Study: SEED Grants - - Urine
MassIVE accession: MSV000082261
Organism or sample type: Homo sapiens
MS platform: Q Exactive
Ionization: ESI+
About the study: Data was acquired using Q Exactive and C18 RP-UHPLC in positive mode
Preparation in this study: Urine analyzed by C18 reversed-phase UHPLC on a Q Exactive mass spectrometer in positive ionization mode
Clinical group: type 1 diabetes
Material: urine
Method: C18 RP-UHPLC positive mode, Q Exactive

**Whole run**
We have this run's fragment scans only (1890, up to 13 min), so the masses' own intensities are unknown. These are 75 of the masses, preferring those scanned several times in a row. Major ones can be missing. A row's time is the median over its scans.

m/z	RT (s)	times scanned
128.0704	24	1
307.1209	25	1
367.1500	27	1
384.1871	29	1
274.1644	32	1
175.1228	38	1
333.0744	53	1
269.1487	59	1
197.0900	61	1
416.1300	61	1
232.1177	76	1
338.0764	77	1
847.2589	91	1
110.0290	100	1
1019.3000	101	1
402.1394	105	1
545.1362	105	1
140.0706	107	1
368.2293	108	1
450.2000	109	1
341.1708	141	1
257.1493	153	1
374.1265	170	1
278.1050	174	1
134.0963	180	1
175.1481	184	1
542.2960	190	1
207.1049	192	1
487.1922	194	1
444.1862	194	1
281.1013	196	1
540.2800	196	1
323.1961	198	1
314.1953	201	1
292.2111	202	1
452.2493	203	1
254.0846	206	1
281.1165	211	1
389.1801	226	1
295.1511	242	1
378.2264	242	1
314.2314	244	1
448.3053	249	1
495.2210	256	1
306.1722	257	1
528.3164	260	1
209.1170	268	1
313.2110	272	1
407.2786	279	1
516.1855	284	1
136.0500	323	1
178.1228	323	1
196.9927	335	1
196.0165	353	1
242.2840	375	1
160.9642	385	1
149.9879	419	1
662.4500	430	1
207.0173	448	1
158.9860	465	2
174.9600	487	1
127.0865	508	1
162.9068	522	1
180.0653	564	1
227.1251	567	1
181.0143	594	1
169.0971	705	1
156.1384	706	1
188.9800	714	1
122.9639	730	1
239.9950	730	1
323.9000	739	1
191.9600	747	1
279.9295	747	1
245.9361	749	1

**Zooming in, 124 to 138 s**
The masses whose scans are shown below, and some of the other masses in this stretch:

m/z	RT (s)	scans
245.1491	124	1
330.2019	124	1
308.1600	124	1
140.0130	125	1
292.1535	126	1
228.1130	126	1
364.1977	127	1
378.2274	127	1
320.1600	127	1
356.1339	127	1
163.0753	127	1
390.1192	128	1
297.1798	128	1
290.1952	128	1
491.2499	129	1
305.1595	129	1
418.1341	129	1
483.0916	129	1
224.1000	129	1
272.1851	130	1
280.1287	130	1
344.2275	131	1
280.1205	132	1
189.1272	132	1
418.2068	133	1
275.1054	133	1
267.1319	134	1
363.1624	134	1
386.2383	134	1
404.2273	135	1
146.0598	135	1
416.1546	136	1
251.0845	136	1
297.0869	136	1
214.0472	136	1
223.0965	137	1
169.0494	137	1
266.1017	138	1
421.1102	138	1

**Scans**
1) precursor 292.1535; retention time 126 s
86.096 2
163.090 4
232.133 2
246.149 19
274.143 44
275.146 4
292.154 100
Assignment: C16H22NO4+; most likely C16H21NO4 as [M+H]+. No structure assigned.
Peaks: 86.096 = C5H12N+; 232.133 = C14H18NO2+; 246.149 = C15H20NO2+; 274.143 = C16H20NO3+; 292.154 = C16H22NO4+ (precursor)
Ranked candidates for C16H21NO4 [M+H]+: 21% O=C1CC2CC3C(=O)C4(O)N5CCCC13C4(C2)C(O)CC5; 4% O=C1C=C2C(O)(CCCN3CCC4=CCC(O)CC423)CO1; 75% not listed

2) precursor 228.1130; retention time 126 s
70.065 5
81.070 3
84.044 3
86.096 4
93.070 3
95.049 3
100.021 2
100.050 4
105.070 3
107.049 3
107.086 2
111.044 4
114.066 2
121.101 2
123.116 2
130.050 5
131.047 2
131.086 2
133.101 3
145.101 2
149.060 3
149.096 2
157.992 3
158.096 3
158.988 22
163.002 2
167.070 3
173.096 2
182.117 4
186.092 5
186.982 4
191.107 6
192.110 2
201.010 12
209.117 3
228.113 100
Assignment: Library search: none. Formula: undetermined. By mass alone: 158.096 C11H12N+, 149.096 C10H13O+, 145.101 C11H13+, 133.101 C10H13+, 131.086 C10H11+, 123.116 C9H15+, 121.101 C9H13+, 107.086 C8H11+, 107.049 C7H7O+, 105.070 C8H9+, 93.070 C7H9+, 86.096 C5H12N+, 84.044 C4H6NO+, 81.070 C6H9+, 70.065 C4H8N+. Possible markers: 86.096 (leucine or isoleucine immonium), 70.065 (proline immonium).

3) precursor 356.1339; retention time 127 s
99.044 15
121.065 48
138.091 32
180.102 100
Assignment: C16H22NO8+; most likely C16H21NO8 as [M+H]+. No structure assigned.
Peaks: 99.044 = C5H7O2+; 121.065 = C8H9O+; 138.091 = C8H12NO+; 180.102 = C10H14NO2+
Ranked candidates for C16H21NO8 [M+H]+: 21% CC(=O)NCCc1ccc(OC2OC(C(=O)O)C(O)C(O)C2O)cc1 (in silico); 79% not listed

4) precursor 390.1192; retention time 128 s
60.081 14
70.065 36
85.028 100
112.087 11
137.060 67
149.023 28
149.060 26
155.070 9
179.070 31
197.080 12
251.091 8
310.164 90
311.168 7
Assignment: C16H24NO8S+; most likely C16H23NO8S as [M+H]+. No structure assigned.
Peaks: 60.081 = C3H10N+; 70.065 = C4H8N+; 85.028 = C4H5O2+; 137.060 = C8H9O2+; 149.023 = C8H5O3+; 149.060 = C9H9O2+; 155.070 = C8H11O3+; 179.070 = C10H11O3+; 197.080 = C10H13O4+; 251.091 = C13H15O5+; 310.164 = C16H24NO5+
Ranked candidates for C16H23NO8S [M+H]+: 16% C[N+](C)(C)CC(CC(=O)[O-])OC(=O)CCc1cccc(OS(=O)(=O)O)c1 (in silico); 84% not listed

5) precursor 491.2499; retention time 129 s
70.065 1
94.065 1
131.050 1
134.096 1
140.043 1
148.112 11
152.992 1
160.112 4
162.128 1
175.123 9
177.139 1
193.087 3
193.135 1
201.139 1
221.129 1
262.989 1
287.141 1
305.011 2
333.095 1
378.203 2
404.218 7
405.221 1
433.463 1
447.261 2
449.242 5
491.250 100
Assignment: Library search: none. Formula: undetermined. Neutral losses: CO2 to 447.261. By mass alone: 162.128 C11H16N+, 160.112 C11H14N+, 148.112 C10H14N+, 134.096 C9H12N+, 94.065 C6H8N+, 70.065 C4H8N+.

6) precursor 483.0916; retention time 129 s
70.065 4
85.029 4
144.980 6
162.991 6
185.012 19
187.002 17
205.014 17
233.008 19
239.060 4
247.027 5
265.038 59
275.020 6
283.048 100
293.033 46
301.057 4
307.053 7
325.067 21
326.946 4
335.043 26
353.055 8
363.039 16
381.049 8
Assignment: Reads as metal adduct ion.

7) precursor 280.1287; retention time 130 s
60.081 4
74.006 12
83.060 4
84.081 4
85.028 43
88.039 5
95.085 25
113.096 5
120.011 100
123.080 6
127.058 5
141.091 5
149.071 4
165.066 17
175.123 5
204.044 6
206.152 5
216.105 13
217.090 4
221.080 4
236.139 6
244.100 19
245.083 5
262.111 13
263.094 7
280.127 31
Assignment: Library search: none. Formula: undetermined. By mass alone: 123.080 C8H11O+, 95.085 C7H11+, 88.039 C3H6NO2+, 85.028 C4H5O2+. Possible markers: 85.028 (the acylcarnitine marker).

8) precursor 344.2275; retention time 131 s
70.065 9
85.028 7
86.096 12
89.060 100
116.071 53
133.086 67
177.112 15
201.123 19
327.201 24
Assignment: Composition C14H34NO8+; not identified further. Class: Organooxygen compounds.
Peaks: 85.028 = C4H5O2+; 89.060 = C4H9O2+; 133.086 = C6H13O3+; 177.112 = C8H17O4+; 327.201 = C14H31O8+

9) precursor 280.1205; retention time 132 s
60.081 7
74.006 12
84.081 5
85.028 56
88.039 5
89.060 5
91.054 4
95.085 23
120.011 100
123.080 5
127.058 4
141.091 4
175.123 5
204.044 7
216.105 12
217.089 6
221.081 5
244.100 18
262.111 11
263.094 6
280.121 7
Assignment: C11H22NO5S+; most likely C11H21NO5S as [M+H]+. No structure assigned. Class: Carboxylic acids and derivatives.
Peaks: 60.081 = C3H10N+; 74.006 = C2H4NS+; 84.081 = C5H10N+; 85.028 = C4H5O2+; 88.039 = C3H6NO2+; 89.060 = C4H9O2+; 91.054 = C7H7+; 95.085 = C7H11+; 120.011 = C3H6NO2S+; 123.080 = C8H11O+; 127.058 = C7H11S+; 141.091 = C8H13O2+; 216.105 = C10H18NO2S+; 217.089 = C10H17O3S+; 244.100 = C11H18NO3S+; 262.111 = C11H20NO4S+; 263.094 = C11H19O5S+; 280.121 = C11H22NO5S+ (precursor)
Ranked candidates for C11H21NO5S [M+H]+: 15% CCCCCC(O)C(SCC(N)C(=O)O)C(=O)O (in silico); 85% not listed

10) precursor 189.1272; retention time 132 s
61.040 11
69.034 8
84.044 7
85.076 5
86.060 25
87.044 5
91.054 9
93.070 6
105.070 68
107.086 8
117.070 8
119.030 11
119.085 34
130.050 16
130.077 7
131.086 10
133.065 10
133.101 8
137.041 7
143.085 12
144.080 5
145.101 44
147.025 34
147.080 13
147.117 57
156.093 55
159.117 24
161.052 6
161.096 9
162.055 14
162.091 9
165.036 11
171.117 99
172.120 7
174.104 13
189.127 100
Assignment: Composition C13H17O+; not identified further.
Peaks: 69.034 = C4H5O+; 91.054 = C7H7+; 93.070 = C7H9+; 105.070 = C8H9+; 107.086 = C8H11+; 117.070 = C9H9+; 119.085 = C9H11+; 131.086 = C10H11+; 133.065 = C9H9O+; 133.101 = C10H13+; 143.085 = C11H11+; 145.101 = C11H13+; 147.080 = C10H11O+; 147.117 = C11H15+; 156.093 = C12H12+•; 159.117 = C12H15+; 161.096 = C11H13O+; 171.117 = C13H15+; 174.104 = C12H14O+•; 189.127 = C13H17O+ (precursor)

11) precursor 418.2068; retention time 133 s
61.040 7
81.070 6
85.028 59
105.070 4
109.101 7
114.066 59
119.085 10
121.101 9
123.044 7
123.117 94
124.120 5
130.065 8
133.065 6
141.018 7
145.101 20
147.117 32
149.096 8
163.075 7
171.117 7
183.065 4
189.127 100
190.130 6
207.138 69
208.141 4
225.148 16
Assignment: C19H32NO9+; most likely C19H28O9 as [M+NH4]+. No structure assigned.
Peaks: 81.070 = C6H9+; 85.028 = C4H5O2+; 105.070 = C8H9+; 109.101 = C8H13+; 119.085 = C9H11+; 121.101 = C9H13+; 123.044 = C7H7O2+; 123.117 = C9H15+; 133.065 = C9H9O+; 141.018 = C6H5O4+; 145.101 = C11H13+; 147.117 = C11H15+; 149.096 = C10H13O+; 163.075 = C10H11O2+; 171.117 = C13H15+; 183.065 = C9H11O4+; 189.127 = C13H17O+; 207.138 = C13H19O2+; 225.148 = C13H21O3+

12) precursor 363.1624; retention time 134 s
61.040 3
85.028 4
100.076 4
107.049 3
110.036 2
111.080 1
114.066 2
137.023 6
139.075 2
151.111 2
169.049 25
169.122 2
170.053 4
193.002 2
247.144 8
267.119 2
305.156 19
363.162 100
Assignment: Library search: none. Formula: undetermined. By mass alone: 114.066 C4H8N3O+, 85.028 C4H5O2+.

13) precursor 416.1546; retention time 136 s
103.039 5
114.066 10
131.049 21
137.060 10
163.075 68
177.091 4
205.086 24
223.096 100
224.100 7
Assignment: C18H26NO10+; most likely C18H22O10 as [M+NH4]+. No structure assigned. Class: Organooxygen compounds.
Peaks: 103.039 = C4H7O3+; 131.049 = C9H7O+; 137.060 = C8H9O2+; 163.075 = C10H11O2+; 177.091 = C11H13O2+; 205.086 = C12H13O3+; 223.096 = C12H15O4+
Ranked candidates for C18H22O10 [M+NH4]+: 25% COc1cc(CC2CCC(=O)O2)ccc1OC1OC(C(=O)O)C(O)C(O)C1O; 7% COc1ccc(CC2CCC(=O)O2)cc1OC1OC(C(=O)O)C(O)C(O)C1O; 68% not listed

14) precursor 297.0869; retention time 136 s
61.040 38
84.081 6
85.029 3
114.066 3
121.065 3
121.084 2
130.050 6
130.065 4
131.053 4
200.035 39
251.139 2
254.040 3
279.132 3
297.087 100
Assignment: C11H18N2NaO4S+; most likely C11H18N2O4S as [M+Na]+. No structure assigned. Another ion of the same compound would help confirm this.
Peaks: 84.081 = C5H10N+; 85.029 = C4H5O2+; 121.065 = C8H9O+; 130.050 = C5H8NO3+; 130.065 = C9H8N+; 131.053 = C6H11OS+; 200.035 = C6H11NNaO3S+; 297.087 = C11H18N2NaO4S+ (precursor)

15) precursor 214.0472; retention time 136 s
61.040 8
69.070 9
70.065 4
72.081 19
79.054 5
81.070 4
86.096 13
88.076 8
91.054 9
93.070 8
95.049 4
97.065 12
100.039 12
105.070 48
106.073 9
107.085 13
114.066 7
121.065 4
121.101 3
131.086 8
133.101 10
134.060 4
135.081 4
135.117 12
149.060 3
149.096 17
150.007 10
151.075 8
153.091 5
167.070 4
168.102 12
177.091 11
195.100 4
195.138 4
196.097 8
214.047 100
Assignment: Tentative composition C10H9NNaO3+. Another ion of the same compound would help confirm this.

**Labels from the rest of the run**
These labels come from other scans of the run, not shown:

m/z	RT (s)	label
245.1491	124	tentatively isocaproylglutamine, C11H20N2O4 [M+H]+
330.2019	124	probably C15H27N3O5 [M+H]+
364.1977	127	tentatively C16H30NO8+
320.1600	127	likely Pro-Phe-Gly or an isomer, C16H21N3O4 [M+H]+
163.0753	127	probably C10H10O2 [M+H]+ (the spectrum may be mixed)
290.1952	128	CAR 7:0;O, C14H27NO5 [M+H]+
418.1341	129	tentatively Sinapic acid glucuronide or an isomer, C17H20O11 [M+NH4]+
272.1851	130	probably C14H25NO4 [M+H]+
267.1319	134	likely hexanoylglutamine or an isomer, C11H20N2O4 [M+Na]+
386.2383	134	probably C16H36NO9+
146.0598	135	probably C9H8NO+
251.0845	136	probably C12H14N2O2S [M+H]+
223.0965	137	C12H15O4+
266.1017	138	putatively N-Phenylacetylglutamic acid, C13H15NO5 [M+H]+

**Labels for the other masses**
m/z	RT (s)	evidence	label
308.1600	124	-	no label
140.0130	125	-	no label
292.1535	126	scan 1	probably C16H21NO4 [M+H]+
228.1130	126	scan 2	no label
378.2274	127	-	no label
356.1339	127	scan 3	probably C16H21NO8 [M+H]+
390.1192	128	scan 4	probably C16H23NO8S [M+H]+
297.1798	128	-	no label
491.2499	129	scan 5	no label
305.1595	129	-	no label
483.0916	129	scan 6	probably a metal adduct ion
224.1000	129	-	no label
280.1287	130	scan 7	no label
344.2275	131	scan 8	C14H34NO8+
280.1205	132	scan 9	probably C11H21NO5S [M+H]+
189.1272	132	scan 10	C13H17O+
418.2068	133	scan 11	probably C19H28O9 [M+NH4]+
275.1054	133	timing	probably [M+H]+ of the molecule that gives 297.0869 (C11H18N2O4S)
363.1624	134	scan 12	no label
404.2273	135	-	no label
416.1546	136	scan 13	probably C18H22O10 [M+NH4]+
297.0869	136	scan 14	probably C11H18N2O4S [M+Na]+
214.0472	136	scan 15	tentatively C10H9NNaO3+
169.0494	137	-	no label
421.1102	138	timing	probably [M+Na]+ of the molecule that gives 416.1546 (C18H22O10)

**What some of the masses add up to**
- At 136 s, 2 masses probably come from one molecule, C18H22O10: 416.1546 [M+NH4]+ and 421.1102 [M+Na]+.
- At 136 s, 2 masses probably come from one molecule, C11H18N2O4S: 297.0869 [M+Na]+ and 275.1054 [M+H]+.